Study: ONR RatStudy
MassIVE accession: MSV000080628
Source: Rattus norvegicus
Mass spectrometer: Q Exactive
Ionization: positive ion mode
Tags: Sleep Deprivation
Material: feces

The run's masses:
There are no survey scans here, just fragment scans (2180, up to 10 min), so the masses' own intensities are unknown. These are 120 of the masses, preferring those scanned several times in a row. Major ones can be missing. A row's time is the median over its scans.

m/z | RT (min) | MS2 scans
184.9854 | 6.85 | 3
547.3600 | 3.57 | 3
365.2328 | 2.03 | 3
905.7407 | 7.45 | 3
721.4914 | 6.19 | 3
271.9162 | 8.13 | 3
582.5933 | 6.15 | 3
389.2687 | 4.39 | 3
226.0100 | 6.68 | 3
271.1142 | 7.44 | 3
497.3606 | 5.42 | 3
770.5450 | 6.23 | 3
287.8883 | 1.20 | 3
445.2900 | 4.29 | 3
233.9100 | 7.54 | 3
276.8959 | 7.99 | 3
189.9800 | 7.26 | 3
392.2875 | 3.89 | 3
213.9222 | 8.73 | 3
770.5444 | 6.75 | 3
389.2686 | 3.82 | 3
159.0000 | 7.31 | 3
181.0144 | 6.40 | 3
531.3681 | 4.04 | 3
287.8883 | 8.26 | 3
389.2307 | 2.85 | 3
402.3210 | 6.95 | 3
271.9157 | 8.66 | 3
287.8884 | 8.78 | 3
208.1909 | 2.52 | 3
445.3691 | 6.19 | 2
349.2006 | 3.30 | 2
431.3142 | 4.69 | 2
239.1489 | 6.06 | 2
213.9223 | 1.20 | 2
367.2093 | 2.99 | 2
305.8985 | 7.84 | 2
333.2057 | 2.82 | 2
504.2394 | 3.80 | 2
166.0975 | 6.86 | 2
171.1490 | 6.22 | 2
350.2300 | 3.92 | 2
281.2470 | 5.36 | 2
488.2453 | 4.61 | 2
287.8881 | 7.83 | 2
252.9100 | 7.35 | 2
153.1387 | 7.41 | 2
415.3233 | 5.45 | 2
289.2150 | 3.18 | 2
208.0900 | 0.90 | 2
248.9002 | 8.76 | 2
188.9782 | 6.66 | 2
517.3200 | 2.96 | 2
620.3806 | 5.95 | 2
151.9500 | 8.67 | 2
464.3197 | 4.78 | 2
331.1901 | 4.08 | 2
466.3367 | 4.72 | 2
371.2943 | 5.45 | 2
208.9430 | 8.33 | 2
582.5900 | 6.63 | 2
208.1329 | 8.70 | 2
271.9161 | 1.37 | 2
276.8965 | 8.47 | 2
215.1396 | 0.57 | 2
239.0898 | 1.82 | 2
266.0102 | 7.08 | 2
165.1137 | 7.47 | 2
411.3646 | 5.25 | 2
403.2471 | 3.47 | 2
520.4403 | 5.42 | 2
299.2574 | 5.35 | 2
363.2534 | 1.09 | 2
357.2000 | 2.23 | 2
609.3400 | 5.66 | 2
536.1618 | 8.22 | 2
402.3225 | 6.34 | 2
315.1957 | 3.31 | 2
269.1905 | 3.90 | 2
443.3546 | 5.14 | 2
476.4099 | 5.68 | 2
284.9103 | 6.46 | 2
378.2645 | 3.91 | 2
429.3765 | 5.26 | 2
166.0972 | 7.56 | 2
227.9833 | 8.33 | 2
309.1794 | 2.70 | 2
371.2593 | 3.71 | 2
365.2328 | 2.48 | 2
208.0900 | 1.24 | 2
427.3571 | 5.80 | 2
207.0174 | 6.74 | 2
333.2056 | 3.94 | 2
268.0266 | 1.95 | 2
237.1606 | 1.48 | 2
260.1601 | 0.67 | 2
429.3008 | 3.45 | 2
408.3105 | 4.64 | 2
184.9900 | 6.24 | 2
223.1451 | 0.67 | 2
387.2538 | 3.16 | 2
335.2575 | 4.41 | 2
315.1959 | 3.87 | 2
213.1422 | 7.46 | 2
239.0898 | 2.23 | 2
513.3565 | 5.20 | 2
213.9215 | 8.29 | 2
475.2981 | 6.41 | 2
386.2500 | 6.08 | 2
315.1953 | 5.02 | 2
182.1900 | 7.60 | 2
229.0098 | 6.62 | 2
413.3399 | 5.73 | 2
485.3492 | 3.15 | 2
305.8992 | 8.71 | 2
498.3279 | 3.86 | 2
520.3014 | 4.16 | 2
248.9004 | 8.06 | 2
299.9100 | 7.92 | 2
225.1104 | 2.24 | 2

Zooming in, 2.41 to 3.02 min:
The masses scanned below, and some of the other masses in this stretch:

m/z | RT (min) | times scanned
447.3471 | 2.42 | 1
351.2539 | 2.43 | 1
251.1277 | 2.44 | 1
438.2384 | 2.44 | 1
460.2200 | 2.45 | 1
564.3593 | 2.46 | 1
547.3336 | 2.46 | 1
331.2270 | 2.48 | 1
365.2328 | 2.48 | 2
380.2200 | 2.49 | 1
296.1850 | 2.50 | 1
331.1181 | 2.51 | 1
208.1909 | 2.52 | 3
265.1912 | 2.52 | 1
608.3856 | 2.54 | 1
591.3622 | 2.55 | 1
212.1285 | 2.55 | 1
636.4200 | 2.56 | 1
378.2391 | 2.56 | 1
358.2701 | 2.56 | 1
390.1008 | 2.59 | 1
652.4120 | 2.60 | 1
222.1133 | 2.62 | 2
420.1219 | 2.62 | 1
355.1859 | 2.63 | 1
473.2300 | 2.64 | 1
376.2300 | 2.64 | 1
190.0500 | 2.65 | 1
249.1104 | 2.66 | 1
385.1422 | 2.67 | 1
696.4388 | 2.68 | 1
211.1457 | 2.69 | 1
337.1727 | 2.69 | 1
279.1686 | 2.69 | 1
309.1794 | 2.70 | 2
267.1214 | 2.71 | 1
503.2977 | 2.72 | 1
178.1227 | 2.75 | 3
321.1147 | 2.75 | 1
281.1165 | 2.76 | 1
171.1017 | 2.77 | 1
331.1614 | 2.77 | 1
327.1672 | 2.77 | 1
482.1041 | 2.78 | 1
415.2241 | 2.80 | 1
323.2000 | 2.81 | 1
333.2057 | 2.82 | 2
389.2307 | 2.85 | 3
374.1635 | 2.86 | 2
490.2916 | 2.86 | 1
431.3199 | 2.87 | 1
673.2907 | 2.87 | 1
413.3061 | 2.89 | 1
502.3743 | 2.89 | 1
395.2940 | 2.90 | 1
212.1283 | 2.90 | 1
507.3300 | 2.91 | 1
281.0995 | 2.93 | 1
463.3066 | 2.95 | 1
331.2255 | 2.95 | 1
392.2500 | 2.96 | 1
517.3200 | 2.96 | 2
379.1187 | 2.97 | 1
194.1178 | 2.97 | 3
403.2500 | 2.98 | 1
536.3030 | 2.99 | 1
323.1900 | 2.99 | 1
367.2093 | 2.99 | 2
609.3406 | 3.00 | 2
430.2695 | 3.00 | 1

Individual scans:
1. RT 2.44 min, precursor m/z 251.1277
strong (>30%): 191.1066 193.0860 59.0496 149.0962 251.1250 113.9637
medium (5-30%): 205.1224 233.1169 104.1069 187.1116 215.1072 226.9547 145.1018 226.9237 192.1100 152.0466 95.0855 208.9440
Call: Composition C14H19O4+; not identified further. (p = 1.00).
Peak formulas, by exact mass:
  59.0496 = C3H7O+ loss of C11H12O3
  95.0855 = C7H11+ loss of C7H8O4
  145.1018 = C11H13+ loss of C3H6O4
  149.0962 = C10H13O+ loss of C4H6O3
  152.0466 = C8H8O3+•
  187.1116 = C13H15O+ loss of CH2O2 + H2O
  191.1066 = C12H15O2+ loss of C2H4O2
  193.0860 = C11H13O3+ loss of C3H6O
  205.1224 = C13H17O2+ loss of CH2O2
  215.1072 = C14H15O2+ loss of 2 H2O
  233.1169 = C14H17O3+ loss of H2O
  251.1250 = precursor

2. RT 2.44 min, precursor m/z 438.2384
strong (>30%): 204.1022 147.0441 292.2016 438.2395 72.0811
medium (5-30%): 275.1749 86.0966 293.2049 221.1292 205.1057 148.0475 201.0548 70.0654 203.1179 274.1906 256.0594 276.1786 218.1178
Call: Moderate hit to Dicoumaroyl Spermidine, O=C(C=Cc1ccc(O)cc1)NCCCCNCCCNC(=O)C=Cc1ccc(O)cc1; C25H31N3O4 as [M+H]+. The formula is firmer than the structure.
Peak formulas, by exact mass:
  72.0811 = C4H10N+
  147.0441 = C9H7O2+
  203.1179 = C12H15N2O+
  204.1022 = C12H14NO2+
  221.1292 = C12H17N2O2+
  274.1906 = C16H24N3O+ loss of C9H8O3
  275.1749 = C16H23N2O2+ loss of C9H9NO2
  292.2016 = C16H26N3O2+ loss of C9H6O2
  438.2395 = precursor

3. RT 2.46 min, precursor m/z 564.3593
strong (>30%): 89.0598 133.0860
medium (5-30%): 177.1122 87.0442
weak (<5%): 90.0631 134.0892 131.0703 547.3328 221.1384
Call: C24H50O13, seen as [M+NH4]+. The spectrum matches dodecaethylene glycol, OCCOCCOCCOCCOCCOCCOCCOCCOCCOCCOCCOCCO (MSI level 2).
Peak formulas, by exact mass:
  87.0442 = C4H7O2+
  89.0598 = C4H9O2+ (piece *CCOCCO)
  131.0703 = C6H11O3+
  133.0860 = C6H13O3+ (piece *CCOCCOCCO)
  177.1122 = C8H17O4+ (piece *CCOCCOCCOCCO)
  221.1384 = C10H21O5+ (piece *CCOCCOCCOCCOCCO)
  547.3328 = C24H51O13+ loss of NH3

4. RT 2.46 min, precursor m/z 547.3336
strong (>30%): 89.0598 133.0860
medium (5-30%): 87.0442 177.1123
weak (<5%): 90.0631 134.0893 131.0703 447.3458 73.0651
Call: Comes out with scan 3, and together they fit one molecule, C24H50O13, as [M+NH4]+ there and [M+H]+ here. Likely dodecaethylene glycol, OCCOCCOCCOCCOCCOCCOCCOCCOCCOCCOCCOCCO (C24H50O13, [M+H]+). (p = 0.84).
Peak formulas, by exact mass:
  87.0442 = C4H7O2+
  89.0598 = C4H9O2+ (piece *CCOCCO)
  133.0860 = C6H13O3+ (piece *CCOCCOCCO)
  177.1123 = C8H17O4+ (piece *CCOCCOCCOCCO)
Candidates for C24H50O13 [M+H]+, with the chance of each:
  dodecaethylene glycol, OCCOCCOCCOCCOCCOCCOCCOCCOCCOCCOCCOCCO: 84%
  something else: 16%

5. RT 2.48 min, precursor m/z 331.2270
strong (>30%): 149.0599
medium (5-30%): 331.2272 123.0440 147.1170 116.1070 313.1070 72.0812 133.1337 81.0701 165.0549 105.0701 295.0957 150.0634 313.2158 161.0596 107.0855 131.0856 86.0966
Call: Composition C21H31O3+; not identified further. (p = 1.00).
Peak formulas, by exact mass:
  81.0701 = C6H9+
  105.0701 = C8H9+
  107.0855 = C8H11+
  123.0440 = C7H7O2+
  131.0856 = C10H11+
  147.1170 = C11H15+ loss of C10H16O3
  149.0599 = C9H9O2+ loss of C12H22O
  161.0596 = C10H9O2+ loss of C11H22O
  165.0549 = C9H9O3+ loss of C12H22
  313.2158 = C21H29O2+ loss of H2O
  331.2272 = precursor
Candidates for C21H30O3 [M+H]+, with the chance of each:
  Bezisterim, C#CC1(O)CCC2C3C(O)C=C4CC(O)CCC4(C)C3CCC21C: 35%
  16,17-Epoxypregnenolone, CC(=O)C12OC1CC1C3CC=C4CC(O)CCC4(C)C3CCC12C: 6%
  Dehydroepiandrosterone acetate, CC(=O)OC1CCC2(C)C(=CCC3C4CCC(=O)C4(C)CCC32)C1: 5%
  something else: 54%

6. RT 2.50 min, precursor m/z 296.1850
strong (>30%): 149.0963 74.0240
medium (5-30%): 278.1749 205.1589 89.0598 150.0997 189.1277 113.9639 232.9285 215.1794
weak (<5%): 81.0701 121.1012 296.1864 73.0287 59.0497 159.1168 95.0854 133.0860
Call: Composition C16H26NO4+; not identified further. (p = 0.99).
Peak formulas, by exact mass:
  59.0497 = C3H7O+
  73.0287 = C3H5O2+
  74.0240 = C2H4NO2+
  81.0701 = C6H9+
  121.1012 = C9H13+ loss of C7H13NO4
  149.0963 = C10H13O+ loss of C6H13NO3
  159.1168 = C12H15+ loss of C4H11NO4
  189.1277 = C13H17O+ loss of C3H9NO3
  205.1589 = C14H21O+ loss of C2H5NO3
  278.1749 = C16H24NO3+ loss of H2O
  296.1864 = precursor

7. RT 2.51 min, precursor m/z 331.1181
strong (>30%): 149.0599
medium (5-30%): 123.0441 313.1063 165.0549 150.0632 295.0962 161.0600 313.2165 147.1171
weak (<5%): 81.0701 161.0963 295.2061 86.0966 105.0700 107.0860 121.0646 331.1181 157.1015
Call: Ion C18H19O6+, likely [M+H]+ of C18H18O6; structure open. (p = 0.95).
Peak formulas, by exact mass:
  81.0701 = C6H9+
  123.0441 = C7H7O2+
  147.1171 = C11H15+ loss of C7H4O6
  149.0599 = C9H9O2+ loss of C9H10O4
  161.0600 = C10H9O2+ loss of C8H10O4
  161.0963 = C11H13O+ loss of C7H6O5
  165.0549 = C9H9O3+ loss of C9H10O3
  295.0962 = C18H15O4+ loss of 2 H2O
  313.1063 = C18H17O5+ loss of H2O
  331.1181 = precursor
Candidates for C18H18O6 [M+H]+, with the chance of each:
  3,4-bis[(3,4-dihydroxyphenyl)methyl]oxolan-2-one, O=C1OCC(Cc2ccc(O)c(O)c2)C1Cc1ccc(O)c(O)c1: 13%
  O=C1OCC(Cc2cc(O)cc(O)c2)C1Cc1cc(O)cc(O)c1 (in silico): 6%
  something else: 81%

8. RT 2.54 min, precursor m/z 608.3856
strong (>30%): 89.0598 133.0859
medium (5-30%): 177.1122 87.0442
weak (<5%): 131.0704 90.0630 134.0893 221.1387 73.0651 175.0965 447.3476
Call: Formula C26H54O14, ion [M+NH4]+. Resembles HO-PEG13-OH (OCCOCCOCCOCCOCCOCCOCCOCCOCCOCCOCCOCCOCCO) but not peak for peak; possibly an isomer.
Peak formulas, by exact mass:
  73.0651 = C4H9O+
  87.0442 = C4H7O2+
  89.0598 = C4H9O2+
  133.0859 = C6H13O3+
  177.1122 = C8H17O4+
  221.1387 = C10H21O5+

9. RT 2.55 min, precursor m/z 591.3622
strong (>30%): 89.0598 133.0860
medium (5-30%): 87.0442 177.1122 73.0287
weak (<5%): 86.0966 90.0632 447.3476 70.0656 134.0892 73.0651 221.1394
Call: Elutes with scan 8, and together they fit one molecule, C26H54O14, as [M+NH4]+ there and [M+H]+ here. [M+H]+ of HO-PEG13-OH (C26H54O14); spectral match. OCCOCCOCCOCCOCCOCCOCCOCCOCCOCCOCCOCCOCCO.
Peak formulas, by exact mass:
  87.0442 = C4H7O2+
  89.0598 = C4H9O2+ (piece *CCOCCO)
  133.0860 = C6H13O3+ (piece *CCOCCOCCO)
  177.1122 = C8H17O4+ (piece *CCOCCOCCOCCO)
  221.1394 = C10H21O5+ (piece *CCOCCOCCOCCOCCO)

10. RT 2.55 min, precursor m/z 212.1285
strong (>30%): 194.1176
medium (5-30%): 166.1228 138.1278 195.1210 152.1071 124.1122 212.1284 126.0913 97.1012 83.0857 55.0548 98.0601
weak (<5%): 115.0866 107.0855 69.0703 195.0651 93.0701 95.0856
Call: Ion C11H18NO3+, likely [M+H]+ of C11H17NO3; structure open. (p = 0.84).
Peak formulas, by exact mass:
  55.0548 = C4H7+ loss of C7H11NO3
  83.0857 = C6H11+ loss of C5H7NO3
  97.1012 = C7H13+ loss of C4H5NO3
  98.0601 = C5H8NO+ loss of C6H10O2
  124.1122 = C8H14N+ loss of C3H4O3
  126.0913 = C7H12NO+ loss of C4H6O2
  138.1278 = C9H16N+ loss of C2H2O3
  152.1071 = C9H14NO+ loss of C2H4O2
  166.1228 = C10H16NO+ loss of CH2O2
  194.1176 = C11H16NO2+ loss of H2O
  212.1284 = precursor

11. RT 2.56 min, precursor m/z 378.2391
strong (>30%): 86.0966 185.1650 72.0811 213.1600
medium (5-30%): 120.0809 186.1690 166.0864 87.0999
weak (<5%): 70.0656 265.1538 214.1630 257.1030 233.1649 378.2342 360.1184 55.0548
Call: Ion C20H32N3O4+, likely [M+H]+ of C20H31N3O4; structure open. (p = 0.99). Class: Polypeptides.
Peak formulas, by exact mass:
  70.0656 = C4H8N+
  72.0811 = C4H10N+
  86.0966 = C5H12N+
  120.0809 = C8H10N+
  166.0864 = C9H12NO2+
  185.1650 = C10H21N2O+ loss of C10H11NO3
  213.1600 = C11H21N2O2+ loss of C9H11NO2
  265.1538 = C14H21N2O3+ loss of C6H11NO
Candidates for C20H31N3O4 [M+H]+, with the chance of each:
  Ile-Val-Phe, CCC(C)C(N)C(=O)NC(C(=O)NC(Cc1ccccc1)C(=O)O)C(C)C: 44%
  Leu-Val-Phe, CC(C)CC(N)C(=O)NC(C(=O)NC(Cc1ccccc1)C(=O)O)C(C)C: 4%
  Val-Ile-Phe, CCC(C)C(NC(=O)C(N)C(C)C)C(=O)NC(Cc1ccccc1)C(=O)O: 3%
  something else: 49%

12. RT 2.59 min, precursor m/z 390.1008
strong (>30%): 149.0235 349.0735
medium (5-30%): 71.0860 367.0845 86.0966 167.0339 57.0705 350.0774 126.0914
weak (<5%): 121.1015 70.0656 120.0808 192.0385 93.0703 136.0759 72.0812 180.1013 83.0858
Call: By mass alone: 86.0966 C5H12N+, 71.0860 C5H11+, 57.0705 C4H9+. Tentative formulas, best first: C19H20NO6S+, score 0.29.

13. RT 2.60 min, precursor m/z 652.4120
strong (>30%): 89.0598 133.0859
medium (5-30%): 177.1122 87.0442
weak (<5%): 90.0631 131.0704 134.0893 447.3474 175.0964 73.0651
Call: [M+NH4]+ of C28H58O15. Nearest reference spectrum HO-PEG14-OH, OCCOCCOCCOCCOCCOCCOCCOCCOCCOCCOCCOCCOCCOCCO; the fit is partial, so an isomer is as likely.
Peak formulas, by exact mass:
  73.0651 = C4H9O+
  87.0442 = C4H7O2+
  89.0598 = C4H9O2+
  131.0704 = C6H11O3+
  133.0859 = C6H13O3+
  175.0964 = C8H15O4+
  177.1122 = C8H17O4+

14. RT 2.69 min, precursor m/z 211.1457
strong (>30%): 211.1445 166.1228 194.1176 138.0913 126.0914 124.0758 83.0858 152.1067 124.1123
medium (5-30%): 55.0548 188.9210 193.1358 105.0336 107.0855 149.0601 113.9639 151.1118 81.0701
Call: Composition C11H19N2O2+; not identified further. (p = 0.98).
Peak formulas, by exact mass:
  55.0548 = C4H7+ loss of C7H12N2O2
  81.0701 = C6H9+ loss of C5H10N2O2
  83.0858 = C6H11+ loss of C5H8N2O2
  105.0336 = C7H5O+
  107.0855 = C8H11+ loss of C3H8N2O2
  124.0758 = C7H10NO+ loss of C4H9NO
  124.1123 = C8H14N+ loss of C3H5NO2
  126.0914 = C7H12NO+ loss of C4H7NO
  138.0913 = C8H12NO+ loss of C3H7NO
  151.1118 = C10H15O+ loss of CH4N2O
  152.1067 = C9H14NO+ loss of C2H5NO
  166.1228 = C10H16NO+ loss of CH3NO
  194.1176 = C11H16NO2+ loss of NH3
  211.1445 = precursor

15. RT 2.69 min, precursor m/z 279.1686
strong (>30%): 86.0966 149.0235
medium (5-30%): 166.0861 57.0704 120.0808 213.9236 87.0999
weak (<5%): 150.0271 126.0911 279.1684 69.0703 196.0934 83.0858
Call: Ion C15H23N2O3+, likely [M+H]+ of C15H22N2O3; structure open. (p = 0.97).
Peak formulas, by exact mass:
  57.0704 = C4H9+
  86.0966 = C5H12N+ loss of C10H11NO3
  120.0808 = C8H10N+ loss of C7H13NO3
  149.0235 = C8H5O3+ loss of C7H18N2
  166.0861 = C9H12NO2+ loss of C6H11NO
  279.1684 = precursor
Candidates for C15H22N2O3 [M+H]+, with the chance of each:
  H-Ile-Phe, CCC(C)C(N)C(=O)NC(Cc1ccccc1)C(=O)O: 17%
  H-Leu-Phe-OH, CC(C)CC(N)C(=O)NC(Cc1ccccc1)C(=O)O: 6%
  something else: 77%

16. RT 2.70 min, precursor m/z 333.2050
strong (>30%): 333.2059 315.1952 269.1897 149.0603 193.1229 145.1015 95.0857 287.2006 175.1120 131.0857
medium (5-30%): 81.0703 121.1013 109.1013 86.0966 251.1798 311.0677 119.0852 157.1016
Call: Level 4: C20H29O4+.
Peak formulas, by exact mass:
  81.0703 = C6H9+
  95.0857 = C7H11+
  109.1013 = C8H13+
  119.0852 = C9H11+
  121.1013 = C9H13+
  131.0857 = C10H11+
  145.1015 = C11H13+ loss of C9H16O4
  149.0603 = C9H9O2+ loss of C11H20O2
  157.1016 = C12H13+ loss of C8H16O4
  175.1120 = C12H15O+ loss of C8H14O3
  193.1229 = C12H17O2+ loss of C8H12O2
  251.1798 = C19H23+
  269.1897 = C19H25O+ loss of CH2O2 + H2O
  287.2006 = C19H27O2+ loss of CH2O2
  315.1952 = C20H27O3+ loss of H2O
  333.2059 = precursor

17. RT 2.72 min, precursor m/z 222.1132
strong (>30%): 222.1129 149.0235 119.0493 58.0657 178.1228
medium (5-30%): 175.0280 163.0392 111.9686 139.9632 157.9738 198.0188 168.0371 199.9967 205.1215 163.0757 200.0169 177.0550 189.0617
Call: Composition C12H16NO3+; not identified further. (p = 0.91).
Peak formulas, by exact mass:
  58.0657 = C3H8N+ loss of C9H8O3
  119.0493 = C8H7O+ loss of C4H9NO2
  149.0235 = C8H5O3+ loss of C4H11N
  163.0392 = C9H7O3+ loss of C3H9N
  163.0757 = C10H11O2+ loss of C2H5NO
  177.0550 = C10H9O3+ loss of C2H7N
  178.1228 = C11H16NO+ loss of CO2
  222.1129 = precursor

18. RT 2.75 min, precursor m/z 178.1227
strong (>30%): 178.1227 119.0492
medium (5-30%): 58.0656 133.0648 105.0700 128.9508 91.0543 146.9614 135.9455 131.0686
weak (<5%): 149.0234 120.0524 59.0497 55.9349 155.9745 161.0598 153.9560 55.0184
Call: Ion C11H16NO+, likely [M+H]+ of C11H15NO; structure open. (p = 0.98).
Peak formulas, by exact mass:
  55.0184 = C3H3O+ loss of C8H13N
  58.0656 = C3H8N+ loss of C8H8O
  59.0497 = C3H7O+ loss of C8H9N
  91.0543 = C7H7+ loss of C4H9NO
  105.0700 = C8H9+ loss of C3H7NO
  119.0492 = C8H7O+ loss of C3H9N
  133.0648 = C9H9O+ loss of C2H7N
  178.1227 = precursor
Candidates, with the chance of each:
  Metamfepramone, CC(C(=O)c1ccccc1)N(C)C as [M+H]+: 13%
  [(E)-2-(4-hydroxyphenyl)ethenyl]-trimethylazanium, C[N+](C)(C)C=Cc1ccc(O)cc1 as [M]+: 6%
  (2-ethyl-2,3-dihydro-1-benzofuran-3-yl)methanamine, CCC1Oc2ccccc2C1CN as [M+H]+: 3%
  something else: 78%

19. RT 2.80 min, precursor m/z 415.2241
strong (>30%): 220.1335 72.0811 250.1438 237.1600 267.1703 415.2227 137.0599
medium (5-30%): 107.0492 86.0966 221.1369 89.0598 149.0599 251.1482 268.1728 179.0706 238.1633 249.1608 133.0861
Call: Ion C23H31N2O5+, likely [M+H]+ of C23H30N2O5; structure open. (p = 0.99).
Peak formulas, by exact mass:
  72.0811 = C4H10N+
  86.0966 = C5H12N+
  107.0492 = C7H7O+
  137.0599 = C8H9O2+
  149.0599 = C9H9O2+
  179.0706 = C10H11O3+
  220.1335 = C13H18NO2+ loss of C10H13NO3
  237.1600 = C13H21N2O2+ loss of C10H10O3
  249.1608 = C14H21N2O2+ loss of C9H10O3
  250.1438 = C14H20NO3+ loss of C9H11NO2
  267.1703 = C14H23N2O3+ loss of C9H8O2
  415.2227 = precursor
Candidates for C23H30N2O5 [M+H]+, with the chance of each:
  COc1cc(CCC(=O)NCCCCNC(=O)CCc2ccc(O)cc2)ccc1O (in silico): 21%
  something else: 79%

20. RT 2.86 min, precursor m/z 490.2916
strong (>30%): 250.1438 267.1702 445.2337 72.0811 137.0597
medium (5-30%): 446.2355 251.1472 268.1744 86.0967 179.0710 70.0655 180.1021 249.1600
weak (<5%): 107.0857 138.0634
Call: Tentative composition C26H40N3O6+. (p = 0.55).
Peak formulas, by exact mass:
  70.0655 = C4H8N+
  72.0811 = C4H10N+
  86.0967 = C5H12N+
  107.0857 = C8H11+
  137.0597 = C8H9O2+
  179.0710 = C10H11O3+
  180.1021 = C10H14NO2+
  249.1600 = C14H21N2O2+
  250.1438 = C14H20NO3+
  267.1702 = C14H23N2O3+
  445.2337 = C24H33N2O6+ loss of C2H7N

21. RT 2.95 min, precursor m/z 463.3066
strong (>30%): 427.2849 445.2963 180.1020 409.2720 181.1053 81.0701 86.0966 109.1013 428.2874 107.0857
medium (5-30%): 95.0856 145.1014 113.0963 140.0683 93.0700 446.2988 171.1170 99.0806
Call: Mass differences fit H2O to 445.2963, 2 H2O to 427.2849. By mass alone: 171.1170 C13H15+, 145.1014 C11H13+, 109.1013 C8H13+, 107.0857 C8H11+, 95.0856 C7H11+, 93.0700 C7H9+, 86.0966 C5H12N+, 81.0701 C6H9+. Often a marker: 86.0966 (leucine or isoleucine immonium); isomers are possible.

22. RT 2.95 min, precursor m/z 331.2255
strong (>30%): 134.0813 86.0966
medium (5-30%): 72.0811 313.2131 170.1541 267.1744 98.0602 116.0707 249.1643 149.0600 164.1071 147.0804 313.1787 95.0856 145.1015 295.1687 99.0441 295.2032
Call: By mass alone: 145.1015 C11H13+, 116.0707 C5H10NO2+, 95.0856 C7H11+, 86.0966 C5H12N+, 72.0811 C4H10N+. Often a marker: 86.0966 (leucine or isoleucine immonium); isomers are possible.

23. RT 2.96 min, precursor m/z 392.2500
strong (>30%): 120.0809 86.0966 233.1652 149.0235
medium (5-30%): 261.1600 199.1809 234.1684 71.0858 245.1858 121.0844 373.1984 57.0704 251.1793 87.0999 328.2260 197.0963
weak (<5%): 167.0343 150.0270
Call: By mass alone: 120.0809 C8H10N+, 86.0966 C5H12N+, 71.0858 C5H11+, 57.0704 C4H9+. Often a marker: 120.0809 (phenylalanine immonium), 86.0966 (leucine or isoleucine immonium); isomers are possible.

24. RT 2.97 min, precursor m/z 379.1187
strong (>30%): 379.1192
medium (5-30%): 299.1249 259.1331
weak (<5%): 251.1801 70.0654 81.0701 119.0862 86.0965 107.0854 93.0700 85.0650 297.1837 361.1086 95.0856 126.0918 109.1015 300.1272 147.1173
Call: Mass differences fit H2O to 361.1086. By mass alone: 147.1173 C11H15+, 119.0862 C9H11+, 109.1015 C8H13+, 107.0854 C8H11+, 95.0856 C7H11+, 93.0700 C7H9+, 86.0965 C5H12N+, 81.0701 C6H9+, 70.0654 C4H8N+. Often a marker: 86.0965 (leucine or isoleucine immonium), 70.0654 (proline immonium); isomers are possible.

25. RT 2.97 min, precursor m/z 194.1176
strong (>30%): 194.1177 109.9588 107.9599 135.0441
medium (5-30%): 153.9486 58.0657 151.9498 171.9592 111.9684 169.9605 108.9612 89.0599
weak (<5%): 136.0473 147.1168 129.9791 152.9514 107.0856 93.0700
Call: Ion C11H16NO2+, likely [M+H]+ of C11H15NO2; structure open.

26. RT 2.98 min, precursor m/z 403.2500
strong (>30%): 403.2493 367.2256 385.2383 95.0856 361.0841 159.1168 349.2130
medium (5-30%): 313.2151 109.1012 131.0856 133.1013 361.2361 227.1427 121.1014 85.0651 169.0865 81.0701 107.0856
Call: Mass differences fit H2O to 385.2383. By mass alone: 159.1168 C12H15+, 133.1013 C10H13+, 131.0856 C10H11+, 121.1014 C9H13+, 109.1012 C8H13+, 107.0856 C8H11+, 95.0856 C7H11+, 81.0701 C6H9+.

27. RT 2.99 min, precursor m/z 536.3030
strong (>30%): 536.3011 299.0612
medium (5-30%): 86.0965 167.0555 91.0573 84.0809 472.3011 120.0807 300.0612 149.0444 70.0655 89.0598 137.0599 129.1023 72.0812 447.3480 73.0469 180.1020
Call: Likely siloxane background ion. (p = 0.95)

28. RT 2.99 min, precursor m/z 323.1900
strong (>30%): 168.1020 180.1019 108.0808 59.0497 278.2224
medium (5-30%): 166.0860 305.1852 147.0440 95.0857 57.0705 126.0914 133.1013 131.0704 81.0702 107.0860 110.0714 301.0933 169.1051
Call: By mass alone: 133.1013 C10H13+, 108.0808 C7H10N+, 107.0860 C8H11+, 95.0857 C7H11+, 81.0702 C6H9+, 59.0497 C3H7O+, 57.0705 C4H9+.

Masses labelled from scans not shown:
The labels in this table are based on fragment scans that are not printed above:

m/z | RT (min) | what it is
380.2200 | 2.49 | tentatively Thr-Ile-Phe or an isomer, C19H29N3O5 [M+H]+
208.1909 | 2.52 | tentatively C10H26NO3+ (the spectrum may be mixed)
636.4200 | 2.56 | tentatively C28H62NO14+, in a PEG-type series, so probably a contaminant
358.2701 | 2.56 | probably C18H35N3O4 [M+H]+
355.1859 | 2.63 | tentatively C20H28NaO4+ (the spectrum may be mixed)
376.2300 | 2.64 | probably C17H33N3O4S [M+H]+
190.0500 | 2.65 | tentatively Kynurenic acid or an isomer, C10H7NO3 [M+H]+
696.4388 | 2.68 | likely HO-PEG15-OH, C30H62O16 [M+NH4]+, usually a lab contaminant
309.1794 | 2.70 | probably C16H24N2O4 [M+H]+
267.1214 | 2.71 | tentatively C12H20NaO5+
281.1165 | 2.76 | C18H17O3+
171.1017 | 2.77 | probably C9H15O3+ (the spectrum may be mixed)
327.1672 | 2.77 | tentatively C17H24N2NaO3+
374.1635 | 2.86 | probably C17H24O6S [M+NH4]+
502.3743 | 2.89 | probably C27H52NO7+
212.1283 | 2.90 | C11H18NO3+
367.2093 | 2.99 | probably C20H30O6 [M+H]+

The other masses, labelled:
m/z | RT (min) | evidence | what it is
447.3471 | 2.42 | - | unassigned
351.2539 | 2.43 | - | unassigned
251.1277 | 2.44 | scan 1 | C14H19O4+
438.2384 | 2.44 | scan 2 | tentatively Dicoumaroyl Spermidine or an isomer, C25H31N3O4 [M+H]+
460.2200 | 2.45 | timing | probably [M+Na]+ of the molecule that gives 438.2384 (tentatively Dicoumaroyl Spermidine or an isomer)
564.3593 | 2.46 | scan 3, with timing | probably [M+NH4]+ of the molecule that gives 547.3336 (likely dodecaethylene glycol), usually a lab contaminant
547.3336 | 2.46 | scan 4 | likely dodecaethylene glycol, C24H50O13 [M+H]+, usually a lab contaminant
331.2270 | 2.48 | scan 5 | C21H31O3+
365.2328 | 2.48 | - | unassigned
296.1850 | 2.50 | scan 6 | C16H26NO4+
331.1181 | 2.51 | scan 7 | probably C18H18O6 [M+H]+
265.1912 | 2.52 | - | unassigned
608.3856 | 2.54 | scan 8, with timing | probably [M+NH4]+ of the molecule that gives 591.3622 (putatively HO-PEG13-OH), usually a lab contaminant
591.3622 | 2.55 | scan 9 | putatively HO-PEG13-OH, C26H54O14 [M+H]+, usually a lab contaminant
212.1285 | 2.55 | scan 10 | probably C11H17NO3 [M+H]+
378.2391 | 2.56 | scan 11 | probably C20H31N3O4 [M+H]+
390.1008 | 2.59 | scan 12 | unassigned
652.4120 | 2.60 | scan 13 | tentatively HO-PEG14-OH or an isomer, C28H58O15 [M+NH4]+, usually a lab contaminant
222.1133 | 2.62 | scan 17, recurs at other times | C12H16NO3+ (perhaps background, or a peak's tail)
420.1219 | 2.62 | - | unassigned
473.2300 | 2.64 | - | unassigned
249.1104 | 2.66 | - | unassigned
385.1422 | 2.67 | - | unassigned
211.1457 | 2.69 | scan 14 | C11H19N2O2+
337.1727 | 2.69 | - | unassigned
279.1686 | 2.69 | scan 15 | probably C15H22N2O3 [M+H]+
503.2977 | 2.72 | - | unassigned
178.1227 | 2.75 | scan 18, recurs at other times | probably C11H15NO [M+H]+ (perhaps background, or a peak's tail)
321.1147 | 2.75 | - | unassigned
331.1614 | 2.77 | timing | probably [M+Na]+ of the molecule that gives 309.1794 (C16H24N2O4)
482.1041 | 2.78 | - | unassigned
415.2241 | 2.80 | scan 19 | probably C23H30N2O5 [M+H]+
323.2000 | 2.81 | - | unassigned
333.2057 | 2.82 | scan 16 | C20H29O4+
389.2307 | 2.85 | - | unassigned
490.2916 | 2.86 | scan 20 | tentatively C26H40N3O6+
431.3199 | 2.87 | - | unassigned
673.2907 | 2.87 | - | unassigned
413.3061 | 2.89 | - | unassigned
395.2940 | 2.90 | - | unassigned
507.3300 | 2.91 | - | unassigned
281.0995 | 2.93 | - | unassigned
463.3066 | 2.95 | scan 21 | unassigned
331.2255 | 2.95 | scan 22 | unassigned
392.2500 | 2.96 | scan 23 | unassigned
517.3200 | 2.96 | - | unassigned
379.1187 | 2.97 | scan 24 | unassigned
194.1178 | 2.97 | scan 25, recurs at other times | probably C11H15NO2 [M+H]+ (perhaps background, or a peak's tail)
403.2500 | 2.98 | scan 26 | unassigned
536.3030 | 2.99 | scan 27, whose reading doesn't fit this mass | unassigned
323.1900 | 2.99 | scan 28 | unassigned
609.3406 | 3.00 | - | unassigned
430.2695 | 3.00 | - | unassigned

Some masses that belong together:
- At 2.44 min, 2 masses probably come from one molecule, tentatively Dicoumaroyl Spermidine or an isomer (C25H31N3O4): 438.2384 [M+H]+ and 460.2200 [M+Na]+.
- At 2.46 min, 2 masses probably come from one molecule, likely dodecaethylene glycol (C24H50O13), usually a lab contaminant: 547.3336 [M+H]+ and 564.3593 [M+NH4]+.
- At 2.55 min, 2 masses probably come from one molecule, putatively HO-PEG13-OH (C26H54O14), usually a lab contaminant: 591.3622 [M+H]+ and 608.3856 [M+NH4]+.
- At 2.70 min, 2 masses probably come from one molecule, C16H24N2O4: 309.1794 [M+H]+ and 331.1614 [M+Na]+.